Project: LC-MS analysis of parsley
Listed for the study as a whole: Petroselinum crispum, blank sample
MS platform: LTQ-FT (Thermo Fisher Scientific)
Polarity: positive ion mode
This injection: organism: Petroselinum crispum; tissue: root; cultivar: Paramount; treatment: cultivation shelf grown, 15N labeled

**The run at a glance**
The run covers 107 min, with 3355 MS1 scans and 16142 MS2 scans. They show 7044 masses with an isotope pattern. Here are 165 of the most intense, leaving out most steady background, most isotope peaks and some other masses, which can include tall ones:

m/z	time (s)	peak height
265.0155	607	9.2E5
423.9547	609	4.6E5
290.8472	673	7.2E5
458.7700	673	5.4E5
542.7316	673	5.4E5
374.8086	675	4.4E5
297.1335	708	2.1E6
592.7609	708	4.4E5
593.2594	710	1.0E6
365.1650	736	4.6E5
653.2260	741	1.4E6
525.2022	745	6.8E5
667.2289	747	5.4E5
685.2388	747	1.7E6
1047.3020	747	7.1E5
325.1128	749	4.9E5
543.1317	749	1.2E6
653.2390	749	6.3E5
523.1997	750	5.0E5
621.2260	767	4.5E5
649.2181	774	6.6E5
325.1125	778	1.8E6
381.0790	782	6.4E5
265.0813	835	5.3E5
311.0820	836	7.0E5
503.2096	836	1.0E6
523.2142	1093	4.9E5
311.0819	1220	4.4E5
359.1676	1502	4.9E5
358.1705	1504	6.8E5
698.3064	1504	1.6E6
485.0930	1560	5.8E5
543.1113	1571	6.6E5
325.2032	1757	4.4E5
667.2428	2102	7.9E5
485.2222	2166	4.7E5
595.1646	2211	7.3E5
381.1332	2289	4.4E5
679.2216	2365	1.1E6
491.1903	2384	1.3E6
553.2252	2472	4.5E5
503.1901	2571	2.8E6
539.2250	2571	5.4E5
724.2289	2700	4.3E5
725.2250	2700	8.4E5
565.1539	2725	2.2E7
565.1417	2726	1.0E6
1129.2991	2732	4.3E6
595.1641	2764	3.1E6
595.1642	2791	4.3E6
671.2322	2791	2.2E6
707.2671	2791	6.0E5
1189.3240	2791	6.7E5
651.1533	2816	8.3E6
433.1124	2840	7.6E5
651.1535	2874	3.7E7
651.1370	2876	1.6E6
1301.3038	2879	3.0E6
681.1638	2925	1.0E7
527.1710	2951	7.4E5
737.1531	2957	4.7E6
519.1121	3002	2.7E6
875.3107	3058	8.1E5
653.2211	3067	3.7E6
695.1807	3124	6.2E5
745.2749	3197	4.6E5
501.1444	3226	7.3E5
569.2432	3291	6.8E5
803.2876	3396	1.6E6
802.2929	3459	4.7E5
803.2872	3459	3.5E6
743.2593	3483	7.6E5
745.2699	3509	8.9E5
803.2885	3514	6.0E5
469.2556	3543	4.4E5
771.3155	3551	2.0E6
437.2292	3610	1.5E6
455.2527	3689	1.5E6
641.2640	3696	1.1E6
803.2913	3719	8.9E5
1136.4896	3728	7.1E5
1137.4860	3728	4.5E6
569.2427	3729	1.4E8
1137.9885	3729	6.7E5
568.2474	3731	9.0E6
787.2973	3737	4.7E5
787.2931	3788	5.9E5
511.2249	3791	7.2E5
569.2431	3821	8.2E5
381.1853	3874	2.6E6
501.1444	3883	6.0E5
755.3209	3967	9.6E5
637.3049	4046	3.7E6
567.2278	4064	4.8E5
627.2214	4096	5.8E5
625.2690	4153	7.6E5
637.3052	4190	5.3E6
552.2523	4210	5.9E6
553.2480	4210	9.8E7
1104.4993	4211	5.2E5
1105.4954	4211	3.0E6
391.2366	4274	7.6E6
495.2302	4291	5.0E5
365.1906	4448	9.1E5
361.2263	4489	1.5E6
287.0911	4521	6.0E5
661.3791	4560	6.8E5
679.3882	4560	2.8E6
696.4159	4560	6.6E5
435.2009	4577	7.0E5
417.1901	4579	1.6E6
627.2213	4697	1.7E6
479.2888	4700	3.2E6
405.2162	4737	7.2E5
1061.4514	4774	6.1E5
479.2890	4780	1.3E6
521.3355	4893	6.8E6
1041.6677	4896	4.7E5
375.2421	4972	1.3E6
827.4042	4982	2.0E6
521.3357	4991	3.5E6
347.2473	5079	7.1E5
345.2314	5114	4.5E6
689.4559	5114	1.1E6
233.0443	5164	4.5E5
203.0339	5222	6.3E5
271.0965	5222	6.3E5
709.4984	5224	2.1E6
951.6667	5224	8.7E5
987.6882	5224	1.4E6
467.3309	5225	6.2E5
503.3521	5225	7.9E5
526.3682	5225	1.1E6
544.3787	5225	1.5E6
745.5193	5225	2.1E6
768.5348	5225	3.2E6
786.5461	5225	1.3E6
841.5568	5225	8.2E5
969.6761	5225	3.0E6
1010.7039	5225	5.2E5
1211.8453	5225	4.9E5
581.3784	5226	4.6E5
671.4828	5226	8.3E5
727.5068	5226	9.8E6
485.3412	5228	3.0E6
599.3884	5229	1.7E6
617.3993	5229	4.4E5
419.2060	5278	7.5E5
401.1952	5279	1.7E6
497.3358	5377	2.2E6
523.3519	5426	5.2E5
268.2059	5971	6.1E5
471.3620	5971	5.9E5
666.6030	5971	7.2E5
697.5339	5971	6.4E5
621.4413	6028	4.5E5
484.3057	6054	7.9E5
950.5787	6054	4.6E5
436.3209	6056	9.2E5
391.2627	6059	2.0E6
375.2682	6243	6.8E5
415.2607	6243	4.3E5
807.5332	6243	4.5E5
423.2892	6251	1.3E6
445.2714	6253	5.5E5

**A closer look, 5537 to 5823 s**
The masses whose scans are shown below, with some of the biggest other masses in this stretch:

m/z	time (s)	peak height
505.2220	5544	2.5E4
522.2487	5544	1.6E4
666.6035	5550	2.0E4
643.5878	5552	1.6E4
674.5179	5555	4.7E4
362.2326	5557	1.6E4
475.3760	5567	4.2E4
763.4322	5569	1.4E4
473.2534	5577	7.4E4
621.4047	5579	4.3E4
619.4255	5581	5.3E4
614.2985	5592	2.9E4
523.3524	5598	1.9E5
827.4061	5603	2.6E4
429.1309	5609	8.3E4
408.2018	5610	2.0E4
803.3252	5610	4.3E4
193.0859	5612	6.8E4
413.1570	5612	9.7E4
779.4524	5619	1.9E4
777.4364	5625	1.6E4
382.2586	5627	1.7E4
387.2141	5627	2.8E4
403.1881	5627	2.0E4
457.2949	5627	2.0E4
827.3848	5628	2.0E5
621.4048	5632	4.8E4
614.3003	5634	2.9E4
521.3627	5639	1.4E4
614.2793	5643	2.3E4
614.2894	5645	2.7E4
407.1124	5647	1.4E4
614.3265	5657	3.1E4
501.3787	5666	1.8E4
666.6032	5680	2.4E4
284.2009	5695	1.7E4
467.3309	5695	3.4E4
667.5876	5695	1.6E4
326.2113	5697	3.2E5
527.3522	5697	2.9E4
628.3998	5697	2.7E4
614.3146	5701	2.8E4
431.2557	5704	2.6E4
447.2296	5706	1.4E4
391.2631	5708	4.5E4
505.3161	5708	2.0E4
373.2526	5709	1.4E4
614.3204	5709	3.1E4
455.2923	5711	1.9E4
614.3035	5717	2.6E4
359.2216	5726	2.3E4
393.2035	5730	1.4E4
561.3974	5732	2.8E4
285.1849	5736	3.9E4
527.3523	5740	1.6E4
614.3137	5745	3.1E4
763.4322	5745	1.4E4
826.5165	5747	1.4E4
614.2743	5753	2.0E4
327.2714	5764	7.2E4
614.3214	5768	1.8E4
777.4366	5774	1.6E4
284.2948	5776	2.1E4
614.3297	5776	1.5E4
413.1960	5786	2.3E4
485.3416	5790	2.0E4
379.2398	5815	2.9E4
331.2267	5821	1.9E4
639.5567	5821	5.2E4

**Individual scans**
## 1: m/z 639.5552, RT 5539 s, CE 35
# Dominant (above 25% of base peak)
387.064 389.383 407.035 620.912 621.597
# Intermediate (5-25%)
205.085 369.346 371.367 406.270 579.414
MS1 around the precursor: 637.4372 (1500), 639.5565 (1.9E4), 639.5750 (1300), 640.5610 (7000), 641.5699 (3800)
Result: Best ion formula, uncertain: C39H75O6+. This scan alone may not settle the call. Much of the strong signal is not assigned to this ion.

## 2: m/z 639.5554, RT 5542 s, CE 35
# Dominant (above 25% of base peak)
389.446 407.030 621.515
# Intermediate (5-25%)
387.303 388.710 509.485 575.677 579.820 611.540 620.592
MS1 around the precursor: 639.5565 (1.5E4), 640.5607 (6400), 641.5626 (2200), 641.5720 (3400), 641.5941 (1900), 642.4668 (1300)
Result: Best ion formula, uncertain: C39H75O6+. This scan alone may not settle the call. Much of the strong signal is not assigned to this ion.

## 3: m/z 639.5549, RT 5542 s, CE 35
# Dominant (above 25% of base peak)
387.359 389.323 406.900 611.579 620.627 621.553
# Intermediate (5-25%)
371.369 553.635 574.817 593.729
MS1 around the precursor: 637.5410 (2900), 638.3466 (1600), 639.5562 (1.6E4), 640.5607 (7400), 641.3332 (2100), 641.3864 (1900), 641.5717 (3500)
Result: Best ion formula, uncertain: C39H75O6+. This scan alone may not settle the call. Much of the strong signal is not assigned to this ion.

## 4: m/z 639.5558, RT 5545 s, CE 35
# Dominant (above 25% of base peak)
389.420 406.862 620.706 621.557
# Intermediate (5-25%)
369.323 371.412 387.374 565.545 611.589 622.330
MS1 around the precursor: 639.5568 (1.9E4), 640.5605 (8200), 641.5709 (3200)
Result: Best ion formula, uncertain: C39H75O6+. This scan alone may not settle the call. Much of the strong signal is not assigned to this ion.

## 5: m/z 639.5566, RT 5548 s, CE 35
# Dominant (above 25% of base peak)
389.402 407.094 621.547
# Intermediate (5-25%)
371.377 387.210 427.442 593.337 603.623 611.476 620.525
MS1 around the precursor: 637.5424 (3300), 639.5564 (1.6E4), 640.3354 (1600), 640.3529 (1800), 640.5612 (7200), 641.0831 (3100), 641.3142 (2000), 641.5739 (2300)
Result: Best ion formula, uncertain: C39H75O6+.

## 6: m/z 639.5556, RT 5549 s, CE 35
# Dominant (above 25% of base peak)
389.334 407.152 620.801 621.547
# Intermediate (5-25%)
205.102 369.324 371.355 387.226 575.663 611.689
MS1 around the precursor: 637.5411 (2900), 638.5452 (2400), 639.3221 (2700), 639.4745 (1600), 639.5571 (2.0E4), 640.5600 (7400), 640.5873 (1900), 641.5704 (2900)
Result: Best ion formula, uncertain: C39H75O6+. Much of the strong signal is not assigned to this ion.

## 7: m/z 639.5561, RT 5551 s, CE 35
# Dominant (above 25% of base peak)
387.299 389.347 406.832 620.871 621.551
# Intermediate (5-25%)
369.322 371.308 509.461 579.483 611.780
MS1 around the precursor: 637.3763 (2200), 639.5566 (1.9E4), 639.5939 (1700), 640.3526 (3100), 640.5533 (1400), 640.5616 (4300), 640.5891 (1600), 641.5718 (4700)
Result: Best ion formula, uncertain: C39H75O6+. This scan alone may not settle the call. Much of the strong signal is not assigned to this ion.

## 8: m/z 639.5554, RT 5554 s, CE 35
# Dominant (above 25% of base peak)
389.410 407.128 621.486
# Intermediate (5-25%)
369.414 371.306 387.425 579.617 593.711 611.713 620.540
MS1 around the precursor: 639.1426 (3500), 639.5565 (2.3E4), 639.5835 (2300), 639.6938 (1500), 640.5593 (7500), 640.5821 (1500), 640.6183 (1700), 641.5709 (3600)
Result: Best ion formula, uncertain: C39H75O6+. This scan alone may not settle the call. Much of the strong signal is not assigned to this ion.

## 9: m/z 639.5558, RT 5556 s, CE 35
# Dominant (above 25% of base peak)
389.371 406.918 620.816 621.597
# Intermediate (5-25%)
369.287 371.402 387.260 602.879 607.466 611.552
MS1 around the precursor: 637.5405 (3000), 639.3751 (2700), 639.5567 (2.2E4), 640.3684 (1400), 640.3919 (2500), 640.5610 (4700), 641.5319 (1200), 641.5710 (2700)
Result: Best ion formula, uncertain: C39H75O6+. This scan alone may not settle the call. Much of the strong signal is not assigned to this ion.

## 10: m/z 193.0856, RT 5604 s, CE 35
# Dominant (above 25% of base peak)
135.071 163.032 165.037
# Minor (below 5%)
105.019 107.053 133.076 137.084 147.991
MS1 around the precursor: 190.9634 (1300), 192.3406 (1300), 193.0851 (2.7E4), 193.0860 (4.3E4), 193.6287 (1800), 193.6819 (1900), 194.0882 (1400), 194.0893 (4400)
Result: Best ion formula, uncertain: C11H13O3+. This scan alone may not settle the call. Much of the strong signal is not assigned to this ion.

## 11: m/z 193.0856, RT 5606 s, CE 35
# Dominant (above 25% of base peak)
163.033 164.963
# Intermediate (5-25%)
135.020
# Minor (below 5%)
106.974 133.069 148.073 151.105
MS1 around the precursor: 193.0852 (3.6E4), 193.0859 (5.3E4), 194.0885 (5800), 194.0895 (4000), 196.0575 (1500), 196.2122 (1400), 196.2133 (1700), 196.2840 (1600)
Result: Best ion formula, uncertain: C11H13O3+. This scan alone may not settle the call. Much of the strong signal is not assigned to this ion.

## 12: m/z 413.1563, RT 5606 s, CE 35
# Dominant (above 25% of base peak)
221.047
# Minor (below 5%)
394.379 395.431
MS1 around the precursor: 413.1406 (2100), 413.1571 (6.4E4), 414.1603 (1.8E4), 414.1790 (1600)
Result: Composition C21H26NaO7+; not identified further. This scan alone may not settle the call.

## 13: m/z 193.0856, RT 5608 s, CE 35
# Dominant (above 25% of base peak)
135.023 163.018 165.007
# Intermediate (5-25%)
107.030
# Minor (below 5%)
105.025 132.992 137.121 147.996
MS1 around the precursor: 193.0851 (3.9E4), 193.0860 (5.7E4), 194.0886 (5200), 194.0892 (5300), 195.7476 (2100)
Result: Best ion formula, uncertain: C11H13O3+. This scan alone may not settle the call. Much of the strong signal is not assigned to this ion.

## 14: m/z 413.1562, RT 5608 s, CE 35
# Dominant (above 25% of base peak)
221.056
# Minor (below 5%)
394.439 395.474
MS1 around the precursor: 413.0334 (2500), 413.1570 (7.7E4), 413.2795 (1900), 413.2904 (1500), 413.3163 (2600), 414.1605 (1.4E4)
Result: Composition C21H26NaO7+; not identified further. This scan alone may not settle the call.
Peaks: 221.056 = C13H10NaO2+

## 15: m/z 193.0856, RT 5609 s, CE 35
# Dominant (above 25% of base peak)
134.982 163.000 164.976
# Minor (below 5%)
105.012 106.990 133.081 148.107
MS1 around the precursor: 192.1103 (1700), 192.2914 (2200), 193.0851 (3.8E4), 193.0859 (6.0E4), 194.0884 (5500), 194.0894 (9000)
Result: Best ion formula, uncertain: C11H13O3+. This scan alone may not settle the call. Much of the strong signal is not assigned to this ion.

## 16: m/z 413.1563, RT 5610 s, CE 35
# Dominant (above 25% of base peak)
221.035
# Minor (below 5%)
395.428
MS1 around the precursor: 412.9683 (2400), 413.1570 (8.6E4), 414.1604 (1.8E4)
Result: Composition C21H26NaO7+; not identified further. This scan alone may not settle the call.

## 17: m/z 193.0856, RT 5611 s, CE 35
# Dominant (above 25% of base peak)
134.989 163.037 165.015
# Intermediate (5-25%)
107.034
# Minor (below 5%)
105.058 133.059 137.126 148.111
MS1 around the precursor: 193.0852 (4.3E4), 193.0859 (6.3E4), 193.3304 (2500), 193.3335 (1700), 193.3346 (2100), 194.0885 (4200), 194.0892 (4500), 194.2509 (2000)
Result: Best ion formula, uncertain: C11H13O3+. This scan alone may not settle the call. Much of the strong signal is not assigned to this ion.

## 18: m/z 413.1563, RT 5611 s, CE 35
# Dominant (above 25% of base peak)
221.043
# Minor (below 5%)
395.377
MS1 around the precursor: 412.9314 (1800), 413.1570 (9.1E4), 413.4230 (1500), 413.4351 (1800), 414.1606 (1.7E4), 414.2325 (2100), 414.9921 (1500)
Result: Composition C21H26NaO7+; not identified further. This scan alone may not settle the call.
Peaks: 221.043 = C9H10NaO5+

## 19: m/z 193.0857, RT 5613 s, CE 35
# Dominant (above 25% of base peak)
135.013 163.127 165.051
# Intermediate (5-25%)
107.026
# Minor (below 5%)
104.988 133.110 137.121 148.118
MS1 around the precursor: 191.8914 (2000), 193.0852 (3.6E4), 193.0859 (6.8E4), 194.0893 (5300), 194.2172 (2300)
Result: Best ion formula, uncertain: C11H13O3+. This scan alone may not settle the call. Much of the strong signal is not assigned to this ion.

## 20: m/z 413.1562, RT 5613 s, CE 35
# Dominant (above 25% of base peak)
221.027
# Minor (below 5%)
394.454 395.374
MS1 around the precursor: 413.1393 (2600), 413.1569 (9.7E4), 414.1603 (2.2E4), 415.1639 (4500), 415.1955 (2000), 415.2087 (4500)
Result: Composition C21H26NaO7+; not identified further. This scan alone may not settle the call. Much of the strong signal is not assigned to this ion.

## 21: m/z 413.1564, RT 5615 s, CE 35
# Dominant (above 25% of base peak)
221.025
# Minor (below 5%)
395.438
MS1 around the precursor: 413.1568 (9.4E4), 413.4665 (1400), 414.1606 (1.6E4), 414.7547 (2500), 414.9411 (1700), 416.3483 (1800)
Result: Composition C21H26NaO7+; not identified further. This scan alone may not settle the call.

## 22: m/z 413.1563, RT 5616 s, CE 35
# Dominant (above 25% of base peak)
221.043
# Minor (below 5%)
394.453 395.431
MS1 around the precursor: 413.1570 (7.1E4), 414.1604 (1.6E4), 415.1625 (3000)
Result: Composition C21H26NaO7+; not identified further. This scan alone may not settle the call.
Peaks: 221.043 = C9H10NaO5+

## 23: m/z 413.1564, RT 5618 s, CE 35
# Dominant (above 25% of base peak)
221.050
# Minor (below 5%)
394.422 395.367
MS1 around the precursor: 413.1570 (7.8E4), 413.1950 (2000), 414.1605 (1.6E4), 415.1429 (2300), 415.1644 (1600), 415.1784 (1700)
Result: Composition C21H26NaO7+; not identified further. This scan alone may not settle the call. Much of the strong signal is not assigned to this ion.

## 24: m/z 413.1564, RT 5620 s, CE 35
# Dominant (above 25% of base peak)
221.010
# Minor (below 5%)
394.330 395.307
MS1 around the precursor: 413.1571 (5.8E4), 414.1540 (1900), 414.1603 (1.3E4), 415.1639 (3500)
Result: Composition C21H26NaO7+; not identified further. This scan alone may not settle the call. Much of the strong signal is not assigned to this ion.

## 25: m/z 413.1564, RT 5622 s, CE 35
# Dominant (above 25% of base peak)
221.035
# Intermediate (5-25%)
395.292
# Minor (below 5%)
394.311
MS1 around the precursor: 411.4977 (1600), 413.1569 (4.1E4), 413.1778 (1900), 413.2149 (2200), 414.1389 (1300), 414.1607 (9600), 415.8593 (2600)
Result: Composition C21H26NaO7+; not identified further. This scan alone may not settle the call.

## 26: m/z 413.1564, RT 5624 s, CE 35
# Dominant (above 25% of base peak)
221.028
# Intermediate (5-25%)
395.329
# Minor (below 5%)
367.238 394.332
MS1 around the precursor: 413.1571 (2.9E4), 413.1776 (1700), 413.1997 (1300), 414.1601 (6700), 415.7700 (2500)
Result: Composition C21H26NaO7+; not identified further. This scan alone may not settle the call. Much of the strong signal is not assigned to this ion.

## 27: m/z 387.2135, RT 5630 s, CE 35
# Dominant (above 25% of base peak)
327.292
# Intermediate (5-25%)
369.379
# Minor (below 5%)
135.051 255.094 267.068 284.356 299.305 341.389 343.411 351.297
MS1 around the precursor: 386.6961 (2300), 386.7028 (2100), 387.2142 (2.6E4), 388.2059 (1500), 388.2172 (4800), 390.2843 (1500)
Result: Best ion formula, uncertain: C21H32NaO5+. This scan alone may not settle the call. Much of the strong signal is not assigned to this ion.

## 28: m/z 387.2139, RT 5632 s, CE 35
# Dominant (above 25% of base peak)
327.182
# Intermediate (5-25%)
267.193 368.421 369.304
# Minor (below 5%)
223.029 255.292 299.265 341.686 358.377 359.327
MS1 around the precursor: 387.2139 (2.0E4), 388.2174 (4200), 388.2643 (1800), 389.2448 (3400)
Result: Best ion formula, uncertain: C21H32NaO5+. This scan alone may not settle the call. Much of the strong signal is not assigned to this ion.

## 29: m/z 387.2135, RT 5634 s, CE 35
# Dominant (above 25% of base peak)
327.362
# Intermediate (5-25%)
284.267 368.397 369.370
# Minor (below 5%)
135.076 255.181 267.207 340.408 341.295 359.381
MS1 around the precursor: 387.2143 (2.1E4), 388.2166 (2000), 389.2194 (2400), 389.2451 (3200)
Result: Best ion formula, uncertain: C21H32NaO5+. This scan alone may not settle the call. Much of the strong signal is not assigned to this ion.

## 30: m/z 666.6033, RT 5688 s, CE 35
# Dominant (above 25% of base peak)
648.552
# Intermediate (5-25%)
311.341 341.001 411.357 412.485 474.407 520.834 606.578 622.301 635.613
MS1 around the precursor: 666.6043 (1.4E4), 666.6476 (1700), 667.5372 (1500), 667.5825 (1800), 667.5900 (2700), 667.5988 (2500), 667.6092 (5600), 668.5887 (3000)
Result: Best ion formula, uncertain: C41H80NO5+. Much of the strong signal is not assigned to this ion.

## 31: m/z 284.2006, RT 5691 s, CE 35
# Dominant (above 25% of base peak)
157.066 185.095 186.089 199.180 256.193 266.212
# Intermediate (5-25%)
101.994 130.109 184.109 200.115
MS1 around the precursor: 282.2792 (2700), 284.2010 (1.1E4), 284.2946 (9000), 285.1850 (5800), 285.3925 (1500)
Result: Best ion formula, uncertain: C19H26NO+. This scan alone may not settle the call. Much of the strong signal is not assigned to this ion.

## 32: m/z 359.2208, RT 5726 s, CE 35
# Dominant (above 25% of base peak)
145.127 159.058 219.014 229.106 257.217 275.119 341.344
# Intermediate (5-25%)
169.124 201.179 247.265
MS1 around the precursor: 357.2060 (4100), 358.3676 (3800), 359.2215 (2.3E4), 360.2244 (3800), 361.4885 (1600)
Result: Best ion formula, uncertain: C22H31O4+. This scan alone may not settle the call. Much of the strong signal is not assigned to this ion.

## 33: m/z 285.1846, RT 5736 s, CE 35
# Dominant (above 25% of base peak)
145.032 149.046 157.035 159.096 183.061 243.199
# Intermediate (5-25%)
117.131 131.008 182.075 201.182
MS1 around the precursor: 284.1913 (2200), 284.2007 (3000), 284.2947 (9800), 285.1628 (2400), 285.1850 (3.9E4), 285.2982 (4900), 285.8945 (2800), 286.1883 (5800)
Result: Best ion formula, uncertain: C19H25O2+. This scan alone may not settle the call. Much of the strong signal is not assigned to this ion.

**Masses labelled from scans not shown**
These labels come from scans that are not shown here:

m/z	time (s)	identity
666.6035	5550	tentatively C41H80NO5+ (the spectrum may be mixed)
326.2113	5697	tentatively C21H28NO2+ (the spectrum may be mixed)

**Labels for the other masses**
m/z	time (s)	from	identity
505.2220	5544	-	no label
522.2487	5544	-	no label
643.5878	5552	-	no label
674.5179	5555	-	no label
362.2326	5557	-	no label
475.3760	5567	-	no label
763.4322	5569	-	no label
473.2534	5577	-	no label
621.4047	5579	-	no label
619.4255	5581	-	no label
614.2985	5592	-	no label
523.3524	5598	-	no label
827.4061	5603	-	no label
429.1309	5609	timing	probably [M+K]+ of the molecule that gives 413.1570 (C21H26O7)
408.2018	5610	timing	probably [M+NH4]+ of the molecule that gives 413.1570 (C21H26O7)
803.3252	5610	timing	probably [2M+Na]+ of the molecule that gives 413.1570 (C21H26O7)
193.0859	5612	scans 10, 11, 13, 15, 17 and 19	tentatively C11H13O3+ (the spectrum may be mixed)
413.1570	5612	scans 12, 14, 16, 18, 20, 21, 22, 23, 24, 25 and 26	probably C21H26NaO7+, which with 408.2018, 429.1309 and 803.3252 fits [M+Na]+ of C21H26O7
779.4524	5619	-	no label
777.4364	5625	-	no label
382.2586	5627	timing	probably [M+NH4]+ of the molecule that gives 387.2141 (tentatively C21H32O5)
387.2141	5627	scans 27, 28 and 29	tentatively C21H32NaO5+ (the spectrum may be mixed), which with 382.2586 and 403.1881 fits [M+Na]+ of C21H32O5
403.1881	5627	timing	probably [M+K]+ of the molecule that gives 387.2141 (tentatively C21H32O5)
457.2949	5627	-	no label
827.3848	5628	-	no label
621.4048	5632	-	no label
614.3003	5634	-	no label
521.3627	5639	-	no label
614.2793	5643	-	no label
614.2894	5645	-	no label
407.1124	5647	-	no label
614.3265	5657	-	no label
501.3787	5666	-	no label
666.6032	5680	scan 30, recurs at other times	tentatively C41H80NO5+ (the spectrum may be mixed) (perhaps background, or a peak's tail)
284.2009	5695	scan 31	tentatively C19H26NO+ (the spectrum may be mixed)
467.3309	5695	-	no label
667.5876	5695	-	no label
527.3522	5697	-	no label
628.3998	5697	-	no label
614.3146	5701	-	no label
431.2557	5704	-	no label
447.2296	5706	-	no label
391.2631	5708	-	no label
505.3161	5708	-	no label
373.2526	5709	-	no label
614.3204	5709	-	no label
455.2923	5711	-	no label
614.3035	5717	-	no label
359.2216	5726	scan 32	tentatively C22H31O4+ (the spectrum may be mixed)
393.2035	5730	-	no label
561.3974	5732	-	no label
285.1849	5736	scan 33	tentatively C19H25O2+ (the spectrum may be mixed)
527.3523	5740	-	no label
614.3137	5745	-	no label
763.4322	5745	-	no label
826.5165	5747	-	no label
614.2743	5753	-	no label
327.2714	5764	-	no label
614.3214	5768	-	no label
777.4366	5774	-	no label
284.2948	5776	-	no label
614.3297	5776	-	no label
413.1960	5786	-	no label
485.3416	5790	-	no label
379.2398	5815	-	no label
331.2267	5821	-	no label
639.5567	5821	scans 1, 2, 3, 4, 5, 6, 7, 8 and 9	tentatively C39H75O6+ (the spectrum may be mixed)

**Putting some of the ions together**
- At 5612 s, 4 masses probably come from one molecule, C21H26O7: 413.1570 [M+Na]+, 408.2018 [M+NH4]+, 429.1309 [M+K]+ and 803.3252 [2M+Na]+.
- At 5627 s, 3 masses probably come from one molecule, C21H32O5: 387.2141 [M+Na]+, 382.2586 [M+NH4]+ and 403.1881 [M+K]+.